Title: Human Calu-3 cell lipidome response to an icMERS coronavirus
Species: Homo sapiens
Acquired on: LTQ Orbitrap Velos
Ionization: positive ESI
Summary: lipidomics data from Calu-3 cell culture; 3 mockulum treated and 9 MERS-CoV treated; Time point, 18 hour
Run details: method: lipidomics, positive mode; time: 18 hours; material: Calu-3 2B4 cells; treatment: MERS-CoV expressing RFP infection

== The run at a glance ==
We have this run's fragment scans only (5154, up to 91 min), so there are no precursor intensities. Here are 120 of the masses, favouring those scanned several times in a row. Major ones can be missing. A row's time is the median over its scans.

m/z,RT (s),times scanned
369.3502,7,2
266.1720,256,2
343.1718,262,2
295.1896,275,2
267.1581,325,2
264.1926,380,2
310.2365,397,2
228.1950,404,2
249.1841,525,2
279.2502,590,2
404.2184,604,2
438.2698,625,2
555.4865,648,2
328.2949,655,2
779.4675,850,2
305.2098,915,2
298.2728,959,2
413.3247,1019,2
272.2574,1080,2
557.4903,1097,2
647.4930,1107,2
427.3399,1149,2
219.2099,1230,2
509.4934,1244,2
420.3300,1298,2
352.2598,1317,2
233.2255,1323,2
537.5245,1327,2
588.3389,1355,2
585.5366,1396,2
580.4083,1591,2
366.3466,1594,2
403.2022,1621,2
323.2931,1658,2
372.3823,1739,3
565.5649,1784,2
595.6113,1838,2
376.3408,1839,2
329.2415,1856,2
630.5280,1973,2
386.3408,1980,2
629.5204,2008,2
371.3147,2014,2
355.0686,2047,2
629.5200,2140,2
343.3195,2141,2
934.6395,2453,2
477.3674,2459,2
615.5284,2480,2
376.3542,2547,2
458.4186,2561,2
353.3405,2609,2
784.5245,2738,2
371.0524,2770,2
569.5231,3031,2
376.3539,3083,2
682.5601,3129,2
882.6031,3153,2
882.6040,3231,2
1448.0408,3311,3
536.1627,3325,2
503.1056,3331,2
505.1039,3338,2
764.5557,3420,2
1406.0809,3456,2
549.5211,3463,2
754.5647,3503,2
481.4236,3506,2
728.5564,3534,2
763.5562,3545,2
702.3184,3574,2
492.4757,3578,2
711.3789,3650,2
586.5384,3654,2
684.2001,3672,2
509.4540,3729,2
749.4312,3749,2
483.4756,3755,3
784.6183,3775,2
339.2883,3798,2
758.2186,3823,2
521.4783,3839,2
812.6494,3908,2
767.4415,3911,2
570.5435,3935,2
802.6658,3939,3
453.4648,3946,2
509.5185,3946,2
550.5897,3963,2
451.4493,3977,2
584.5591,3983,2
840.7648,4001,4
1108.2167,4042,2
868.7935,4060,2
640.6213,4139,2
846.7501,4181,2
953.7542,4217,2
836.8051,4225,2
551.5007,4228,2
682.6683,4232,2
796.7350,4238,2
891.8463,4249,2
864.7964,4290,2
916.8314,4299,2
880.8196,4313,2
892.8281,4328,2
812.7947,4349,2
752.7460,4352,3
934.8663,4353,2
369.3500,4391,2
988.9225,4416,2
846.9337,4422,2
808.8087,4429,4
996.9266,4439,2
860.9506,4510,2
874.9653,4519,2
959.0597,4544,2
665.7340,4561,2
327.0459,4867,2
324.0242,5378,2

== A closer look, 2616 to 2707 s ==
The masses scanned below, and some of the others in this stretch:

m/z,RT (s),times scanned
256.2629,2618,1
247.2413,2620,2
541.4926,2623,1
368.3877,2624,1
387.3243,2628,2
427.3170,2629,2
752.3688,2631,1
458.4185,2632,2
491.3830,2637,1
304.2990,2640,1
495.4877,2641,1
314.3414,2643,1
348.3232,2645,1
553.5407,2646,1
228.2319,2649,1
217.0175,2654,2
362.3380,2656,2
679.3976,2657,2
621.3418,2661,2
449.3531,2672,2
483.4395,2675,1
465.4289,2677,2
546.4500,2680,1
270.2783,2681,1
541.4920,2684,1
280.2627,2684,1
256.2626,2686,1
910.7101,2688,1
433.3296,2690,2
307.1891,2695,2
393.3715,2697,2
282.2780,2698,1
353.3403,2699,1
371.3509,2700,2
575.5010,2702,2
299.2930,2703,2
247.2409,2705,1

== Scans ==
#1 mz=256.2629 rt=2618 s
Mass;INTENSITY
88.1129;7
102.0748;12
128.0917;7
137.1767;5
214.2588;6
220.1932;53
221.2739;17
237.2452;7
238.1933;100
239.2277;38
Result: Tentative composition C16H34NO+. Much of the strong signal is not assigned to this ion.

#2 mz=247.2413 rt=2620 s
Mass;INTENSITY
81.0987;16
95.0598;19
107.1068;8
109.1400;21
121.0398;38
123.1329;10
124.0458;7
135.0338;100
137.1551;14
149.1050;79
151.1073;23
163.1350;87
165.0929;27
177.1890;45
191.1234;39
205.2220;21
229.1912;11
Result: Composition C18H31+; not identified further. A better scan would help confirm this. Much of the strong signal is not assigned to this ion.

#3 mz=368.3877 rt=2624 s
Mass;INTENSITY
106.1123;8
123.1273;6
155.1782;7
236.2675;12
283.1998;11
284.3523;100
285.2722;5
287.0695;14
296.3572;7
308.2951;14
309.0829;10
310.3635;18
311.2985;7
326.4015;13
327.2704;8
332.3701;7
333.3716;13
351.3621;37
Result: Tentative composition C24H50NO+. Much of the strong signal is not assigned to this ion.

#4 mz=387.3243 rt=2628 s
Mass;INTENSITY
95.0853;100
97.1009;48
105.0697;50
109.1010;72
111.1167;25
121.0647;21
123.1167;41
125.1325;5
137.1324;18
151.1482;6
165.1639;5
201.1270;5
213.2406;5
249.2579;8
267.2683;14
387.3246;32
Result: Composition C26H43O2+; not identified further.
Possible structures for C26H42O2 [M+H]+ (probability):
  39% 2-phenylethenyl octadecanoate, CCCCCCCCCCCCCCCCCC(=O)OC=Cc1ccccc1
  13% 1-Phenyl-1,3-eicosanedione, CCCCCCCCCCCCCCCCCC(=O)CC(=O)c1ccccc1
  7% (4-ethenylphenyl) octadecanoate, C=Cc1ccc(OC(=O)CCCCCCCCCCCCCCCCC)cc1
  41% other
Peaks:
  m/z 387.3246 precursor
  m/z 267.2683 C18H35O+
  m/z 249.2579 C18H33+
  m/z 201.1270 C14H17O+
  m/z 165.1639 C12H21+
  m/z 151.1482 C11H19+
  m/z 137.1324 C10H17+
  m/z 125.1325 C9H17+
  m/z 123.1167 C9H15+
  m/z 121.0647 C8H9O+
  m/z 111.1167 C8H15+
  m/z 109.1010 C8H13+
  m/z 105.0697 C8H9+
  m/z 97.1009 C7H13+
  m/z 95.0853 C7H11+

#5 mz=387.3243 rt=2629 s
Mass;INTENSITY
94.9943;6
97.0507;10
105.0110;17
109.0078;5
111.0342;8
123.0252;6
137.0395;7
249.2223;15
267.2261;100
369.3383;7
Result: Composition C26H43O2+; not identified further. A better scan would help confirm this. Much of the strong signal is not assigned to this ion.

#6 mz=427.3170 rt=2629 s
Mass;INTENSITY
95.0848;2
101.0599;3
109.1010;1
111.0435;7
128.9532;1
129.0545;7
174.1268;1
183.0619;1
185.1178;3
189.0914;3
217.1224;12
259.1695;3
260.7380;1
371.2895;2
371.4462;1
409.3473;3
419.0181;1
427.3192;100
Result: Small ions: 129.0545 C6H9O3+, 109.1010 C8H13+, 101.0599 C5H9O2+, 95.0848 C7H11+. Candidate ion formulas, none certain: C28H43O3+, score 0.32; C26H44NaO3+, score 0.09.

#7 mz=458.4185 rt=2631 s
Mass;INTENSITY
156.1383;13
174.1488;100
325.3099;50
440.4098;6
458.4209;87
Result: Composition C27H56NO4+; not identified further. Likely class: Fatty Acyls.
Peaks:
  m/z 458.4209 precursor
  m/z 440.4098 C27H54NO3+
  m/z 325.3099 C21H41O2+
  m/z 174.1488 C9H20NO2+
  m/z 156.1383 C9H18NO+

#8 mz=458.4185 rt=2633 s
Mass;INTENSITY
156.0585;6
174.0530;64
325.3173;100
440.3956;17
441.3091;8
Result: Composition C27H56NO4+; not identified further. A better scan would help confirm this.

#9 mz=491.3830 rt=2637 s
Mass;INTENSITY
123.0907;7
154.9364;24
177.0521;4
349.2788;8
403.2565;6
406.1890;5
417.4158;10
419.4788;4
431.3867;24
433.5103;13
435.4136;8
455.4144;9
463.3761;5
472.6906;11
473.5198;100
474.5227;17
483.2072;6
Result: Tentative composition C29H51N2O4+. A better scan would help confirm this.

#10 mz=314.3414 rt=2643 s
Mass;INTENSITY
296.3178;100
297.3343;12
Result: Tentative composition C20H44NO+. A better scan would help confirm this. Much of the strong signal is not assigned to this ion.

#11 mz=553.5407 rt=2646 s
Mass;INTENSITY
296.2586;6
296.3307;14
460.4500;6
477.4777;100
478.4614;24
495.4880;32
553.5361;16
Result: Candidate ion formulas, none certain: C33H69N4O2+, score 0.14.

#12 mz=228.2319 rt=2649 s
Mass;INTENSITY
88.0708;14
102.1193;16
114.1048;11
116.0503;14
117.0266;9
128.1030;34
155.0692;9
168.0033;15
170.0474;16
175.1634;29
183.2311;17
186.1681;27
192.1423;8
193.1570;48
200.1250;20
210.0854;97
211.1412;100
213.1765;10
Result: Tentative composition C14H30NO+. A better scan would help confirm this. Much of the strong signal is not assigned to this ion.

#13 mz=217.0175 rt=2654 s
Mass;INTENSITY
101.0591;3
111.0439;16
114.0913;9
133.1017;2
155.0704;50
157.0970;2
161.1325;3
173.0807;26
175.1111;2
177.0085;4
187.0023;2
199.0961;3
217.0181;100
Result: No annotation.

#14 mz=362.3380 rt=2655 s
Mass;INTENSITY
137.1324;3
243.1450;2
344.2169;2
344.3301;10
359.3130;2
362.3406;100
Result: Mass differences fit H2O to 344.3301. Small ions: 137.1324 C10H17+. Candidate ion formulas, none certain: C22H45NNaO+, score 0.11.

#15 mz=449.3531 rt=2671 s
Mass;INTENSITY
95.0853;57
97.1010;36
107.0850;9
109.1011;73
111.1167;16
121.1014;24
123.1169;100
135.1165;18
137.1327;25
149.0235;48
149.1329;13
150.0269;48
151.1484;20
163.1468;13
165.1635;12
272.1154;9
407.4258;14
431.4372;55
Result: Small ions: 165.1635 C12H21+, 151.1484 C11H19+, 149.1329 C11H17+, 137.1327 C10H17+, 135.1165 C10H15+, 123.1169 C9H15+, 121.1014 C9H13+, 111.1167 C8H15+, 109.1011 C8H13+, 107.0850 C8H11+, 97.1010 C7H13+, 95.0853 C7H11+.

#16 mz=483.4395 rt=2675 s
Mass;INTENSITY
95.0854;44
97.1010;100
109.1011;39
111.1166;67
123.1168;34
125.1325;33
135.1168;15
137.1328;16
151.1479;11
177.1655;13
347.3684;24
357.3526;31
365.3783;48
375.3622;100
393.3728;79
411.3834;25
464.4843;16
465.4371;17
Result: Tentative composition C30H59O4+. A better scan would help confirm this.
Possible structures for C30H58O4 [M+H]+ (probability):
  6% CCCCCCCCCCC(O)C1CCC(C2CCC(C(O)CCCCCCCCCC)O2)O1
  3% dimethyl octacosanedioate, COC(=O)CCCCCCCCCCCCCCCCCCCCCCCCCCC(=O)OC
  3% 29-methoxy-29-oxononacosanoic acid, COC(=O)CCCCCCCCCCCCCCCCCCCCCCCCCCCC(=O)O
  88% other
Peaks:
  m/z 411.3834 C26H51O3+
  m/z 393.3728 C26H49O2+
  m/z 365.3783 C25H49O+
  m/z 347.3684 C25H47+
  m/z 151.1479 C11H19+
  m/z 137.1328 C10H17+
  m/z 135.1168 C10H15+
  m/z 125.1325 C9H17+
  m/z 123.1168 C9H15+
  m/z 111.1166 C8H15+
  m/z 109.1011 C8H13+
  m/z 97.1010 C7H13+
  m/z 95.0854 C7H11+

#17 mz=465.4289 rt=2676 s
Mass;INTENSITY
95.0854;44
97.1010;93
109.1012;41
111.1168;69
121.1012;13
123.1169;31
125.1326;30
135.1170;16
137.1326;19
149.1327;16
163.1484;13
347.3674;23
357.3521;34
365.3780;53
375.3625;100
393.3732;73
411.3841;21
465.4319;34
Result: Tentative composition C30H57O3+.
Peaks:
  m/z 465.4319 precursor
  m/z 411.3841 C26H51O3+
  m/z 393.3732 C26H49O2+
  m/z 375.3625 C26H47O+
  m/z 365.3780 C25H49O+
  m/z 347.3674 C25H47+
  m/z 163.1484 C12H19+
  m/z 149.1327 C11H17+
  m/z 137.1326 C10H17+
  m/z 135.1170 C10H15+
  m/z 125.1326 C9H17+
  m/z 123.1169 C9H15+
  m/z 121.1012 C9H13+
  m/z 111.1168 C8H15+
  m/z 109.1012 C8H13+
  m/z 97.1010 C7H13+
  m/z 95.0854 C7H11+

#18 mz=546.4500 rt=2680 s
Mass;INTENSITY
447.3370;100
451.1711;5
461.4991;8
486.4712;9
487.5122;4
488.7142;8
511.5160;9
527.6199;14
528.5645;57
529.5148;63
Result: Tentative composition C34H60NO4+. A better scan would help confirm this.

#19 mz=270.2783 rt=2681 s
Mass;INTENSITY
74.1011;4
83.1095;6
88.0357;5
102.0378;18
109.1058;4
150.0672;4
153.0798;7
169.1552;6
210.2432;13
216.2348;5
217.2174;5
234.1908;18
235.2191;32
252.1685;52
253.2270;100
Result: Tentative composition C17H36NO+. Much of the strong signal is not assigned to this ion.

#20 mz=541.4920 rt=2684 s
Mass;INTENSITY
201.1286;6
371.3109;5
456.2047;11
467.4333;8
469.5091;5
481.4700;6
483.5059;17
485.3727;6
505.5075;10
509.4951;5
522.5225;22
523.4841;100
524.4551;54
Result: Tentative composition C32H65N2O4+.

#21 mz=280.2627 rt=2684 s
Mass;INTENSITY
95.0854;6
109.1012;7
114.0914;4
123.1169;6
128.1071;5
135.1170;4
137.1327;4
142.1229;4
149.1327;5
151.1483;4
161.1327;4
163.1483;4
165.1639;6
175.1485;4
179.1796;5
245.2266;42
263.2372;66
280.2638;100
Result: Composition C18H34NO+; not identified further.
Peaks:
  m/z 280.2638 precursor
  m/z 263.2372 C18H31O+
  m/z 245.2266 C18H29+
  m/z 179.1796 C13H23+
  m/z 165.1639 C12H21+
  m/z 163.1483 C12H19+
  m/z 151.1483 C11H19+
  m/z 149.1327 C11H17+
  m/z 142.1229 C8H16NO+
  m/z 137.1327 C10H17+
  m/z 135.1170 C10H15+
  m/z 128.1071 C7H14NO+
  m/z 123.1169 C9H15+
  m/z 114.0914 C6H12NO+
  m/z 109.1012 C8H13+
  m/z 95.0854 C7H11+

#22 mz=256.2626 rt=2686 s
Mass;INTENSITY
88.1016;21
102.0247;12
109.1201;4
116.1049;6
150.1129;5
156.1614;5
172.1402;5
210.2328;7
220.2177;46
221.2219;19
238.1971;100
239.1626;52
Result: Tentative composition C16H34NO+. A better scan would help confirm this. Much of the strong signal is not assigned to this ion.

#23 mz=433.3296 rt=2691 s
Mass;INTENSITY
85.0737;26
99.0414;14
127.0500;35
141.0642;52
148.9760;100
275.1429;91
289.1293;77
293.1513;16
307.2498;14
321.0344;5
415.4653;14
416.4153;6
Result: Tentative composition C27H45O4+. A better scan would help confirm this. Much of the strong signal is not assigned to this ion.

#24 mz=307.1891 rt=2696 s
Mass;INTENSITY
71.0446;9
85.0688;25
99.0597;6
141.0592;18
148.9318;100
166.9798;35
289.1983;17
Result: Composition C18H27O4+; not identified further. A better scan would help confirm this. Much of the strong signal is not assigned to this ion.

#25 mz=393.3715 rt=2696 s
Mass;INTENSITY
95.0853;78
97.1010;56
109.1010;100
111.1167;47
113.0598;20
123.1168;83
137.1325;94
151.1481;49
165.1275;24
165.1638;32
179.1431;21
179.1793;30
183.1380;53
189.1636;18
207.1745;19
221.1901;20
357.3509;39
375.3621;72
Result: Tentative composition C26H49O2+.
Peaks:
  m/z 375.3621 C26H47O+
  m/z 357.3509 C26H45+
  m/z 221.1901 C15H25O+
  m/z 207.1745 C14H23O+
  m/z 189.1636 C14H21+
  m/z 183.1380 C11H19O2+
  m/z 179.1793 C13H23+
  m/z 179.1431 C12H19O+
  m/z 165.1638 C12H21+
  m/z 165.1275 C11H17O+
  m/z 151.1481 C11H19+
  m/z 137.1325 C10H17+
  m/z 123.1168 C9H15+
  m/z 113.0598 C6H9O2+
  m/z 111.1167 C8H15+
  m/z 109.1010 C8H13+
  m/z 97.1010 C7H13+
  m/z 95.0853 C7H11+

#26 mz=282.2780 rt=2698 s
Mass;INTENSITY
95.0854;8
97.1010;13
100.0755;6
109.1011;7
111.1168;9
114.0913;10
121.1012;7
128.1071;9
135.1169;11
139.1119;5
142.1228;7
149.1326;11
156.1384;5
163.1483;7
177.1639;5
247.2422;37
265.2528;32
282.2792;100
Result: A weak lead: FA 18:1 amide, C18H35NO, [M+H]+.
Peaks:
  m/z 282.2792 precursor
  m/z 265.2528 C18H33O+
  m/z 247.2422 C18H31+
  m/z 156.1384 C9H18NO+
  m/z 149.1326 C11H17+
  m/z 142.1228 C8H16NO+
  m/z 139.1119 C9H15O+
  m/z 135.1169 C10H15+
  m/z 128.1071 C7H14NO+
  m/z 121.1012 C9H13+
  m/z 114.0913 C6H12NO+
  m/z 111.1168 C8H15+
  m/z 109.1011 C8H13+
  m/z 100.0755 C5H10NO+
  m/z 97.1010 C7H13+
  m/z 95.0854 C7H11+

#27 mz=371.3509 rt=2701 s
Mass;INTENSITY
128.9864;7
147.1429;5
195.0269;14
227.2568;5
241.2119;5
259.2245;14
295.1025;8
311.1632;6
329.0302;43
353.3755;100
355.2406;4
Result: Tentative composition C23H47O3+. Another ion of the same compound would help confirm this. Much of the strong signal is not assigned to this ion.

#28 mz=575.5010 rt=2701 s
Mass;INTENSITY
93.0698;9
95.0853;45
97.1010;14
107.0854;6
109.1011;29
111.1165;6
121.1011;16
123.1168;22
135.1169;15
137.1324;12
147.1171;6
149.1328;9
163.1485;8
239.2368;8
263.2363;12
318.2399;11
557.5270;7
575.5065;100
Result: Ion C37H67O4+, likely [M+H-H2O]+ of C37H68O5; structure open.
Peaks:
  m/z 575.5065 precursor
  m/z 263.2363 C18H31O+
  m/z 239.2368 C16H31O+
  m/z 163.1485 C12H19+
  m/z 149.1328 C11H17+
  m/z 147.1171 C11H15+
  m/z 137.1324 C10H17+
  m/z 135.1169 C10H15+
  m/z 123.1168 C9H15+
  m/z 121.1011 C9H13+
  m/z 111.1165 C8H15+
  m/z 109.1011 C8H13+
  m/z 107.0854 C8H11+
  m/z 97.1010 C7H13+
  m/z 95.0853 C7H11+
  m/z 93.0698 C7H9+

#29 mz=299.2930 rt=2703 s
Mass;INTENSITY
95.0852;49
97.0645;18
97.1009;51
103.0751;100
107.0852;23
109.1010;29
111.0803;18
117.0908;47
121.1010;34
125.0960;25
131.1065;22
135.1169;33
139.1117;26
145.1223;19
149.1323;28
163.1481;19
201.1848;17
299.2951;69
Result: Composition C19H39O2+; not identified further. Likely class: Fatty Acyls.
Peaks:
  m/z 299.2951 precursor
  m/z 201.1848 C12H25O2+
  m/z 163.1481 C12H19+
  m/z 149.1323 C11H17+
  m/z 145.1223 C8H17O2+
  m/z 139.1117 C9H15O+
  m/z 135.1169 C10H15+
  m/z 131.1065 C7H15O2+
  m/z 125.0960 C8H13O+
  m/z 121.1010 C9H13+
  m/z 117.0908 C6H13O2+
  m/z 111.0803 C7H11O+
  m/z 109.1010 C8H13+
  m/z 107.0852 C8H11+
  m/z 103.0751 C5H11O2+
  m/z 97.1009 C7H13+
  m/z 97.0645 C6H9O+
  m/z 95.0852 C7H11+

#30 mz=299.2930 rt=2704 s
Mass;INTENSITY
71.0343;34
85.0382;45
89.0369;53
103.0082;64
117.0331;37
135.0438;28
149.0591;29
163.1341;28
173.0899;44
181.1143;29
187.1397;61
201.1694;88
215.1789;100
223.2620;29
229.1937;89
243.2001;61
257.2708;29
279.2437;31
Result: Tentative composition C19H39O2+. Much of the strong signal is not assigned to this ion.

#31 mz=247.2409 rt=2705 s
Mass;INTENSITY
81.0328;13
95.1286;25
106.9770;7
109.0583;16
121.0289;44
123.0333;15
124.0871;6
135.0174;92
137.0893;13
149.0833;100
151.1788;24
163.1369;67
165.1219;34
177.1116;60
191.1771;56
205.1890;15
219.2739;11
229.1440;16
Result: Tentative composition C18H31+. Another ion of the same compound would help confirm this. Much of the strong signal is not assigned to this ion.

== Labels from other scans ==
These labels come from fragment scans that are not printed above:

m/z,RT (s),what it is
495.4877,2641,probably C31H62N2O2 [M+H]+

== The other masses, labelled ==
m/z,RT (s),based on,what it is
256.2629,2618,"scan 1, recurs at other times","tentatively C16H34NO+ (the spectrum may be mixed) (perhaps background, or a peak's tail)"
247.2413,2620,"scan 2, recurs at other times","probably C18H31+ (the spectrum may be mixed) (perhaps background, or a peak's tail)"
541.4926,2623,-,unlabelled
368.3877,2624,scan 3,tentatively C24H50NO+ (the spectrum may be mixed)
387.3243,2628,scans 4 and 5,C26H43O2+
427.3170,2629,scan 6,unlabelled
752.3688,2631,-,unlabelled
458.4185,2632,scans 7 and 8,C27H56NO4+
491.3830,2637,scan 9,tentatively C29H51N2O4+
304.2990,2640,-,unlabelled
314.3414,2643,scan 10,tentatively C20H44NO+ (the spectrum may be mixed)
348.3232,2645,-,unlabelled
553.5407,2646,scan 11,unlabelled
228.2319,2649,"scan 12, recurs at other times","tentatively C14H30NO+ (the spectrum may be mixed) (perhaps background, or a peak's tail)"
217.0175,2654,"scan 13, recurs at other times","unlabelled (perhaps background, or a peak's tail)"
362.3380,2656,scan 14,unlabelled
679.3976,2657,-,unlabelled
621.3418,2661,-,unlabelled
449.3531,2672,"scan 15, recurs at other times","unlabelled (perhaps background, or a peak's tail)"
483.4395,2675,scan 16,tentatively C30H59O4+
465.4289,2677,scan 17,tentatively C30H57O3+
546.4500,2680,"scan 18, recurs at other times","tentatively C34H60NO4+ (perhaps background, or a peak's tail)"
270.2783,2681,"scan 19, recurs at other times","tentatively C17H36NO+ (the spectrum may be mixed) (perhaps background, or a peak's tail)"
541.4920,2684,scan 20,tentatively C32H65N2O4+
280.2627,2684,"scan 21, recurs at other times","C18H34NO+ (perhaps background, or a peak's tail)"
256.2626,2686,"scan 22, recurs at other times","tentatively C16H34NO+ (the spectrum may be mixed) (perhaps background, or a peak's tail)"
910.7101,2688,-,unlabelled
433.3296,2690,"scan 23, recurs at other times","tentatively C27H45O4+ (the spectrum may be mixed) (perhaps background, or a peak's tail)"
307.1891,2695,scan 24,probably C18H27O4+ (the spectrum may be mixed)
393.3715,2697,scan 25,tentatively C26H49O2+
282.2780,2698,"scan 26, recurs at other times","tentatively FA 18:1 amide, C18H35NO [M+H]+, usually a lab contaminant (perhaps background, or a peak's tail)"
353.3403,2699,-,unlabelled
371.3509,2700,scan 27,tentatively C23H47O3+ (the spectrum may be mixed)
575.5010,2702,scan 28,probably C37H68O5 [M+H-H2O]+
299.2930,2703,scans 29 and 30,C19H39O2+
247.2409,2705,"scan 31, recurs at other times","tentatively C18H31+ (the spectrum may be mixed) (perhaps background, or a peak's tail)"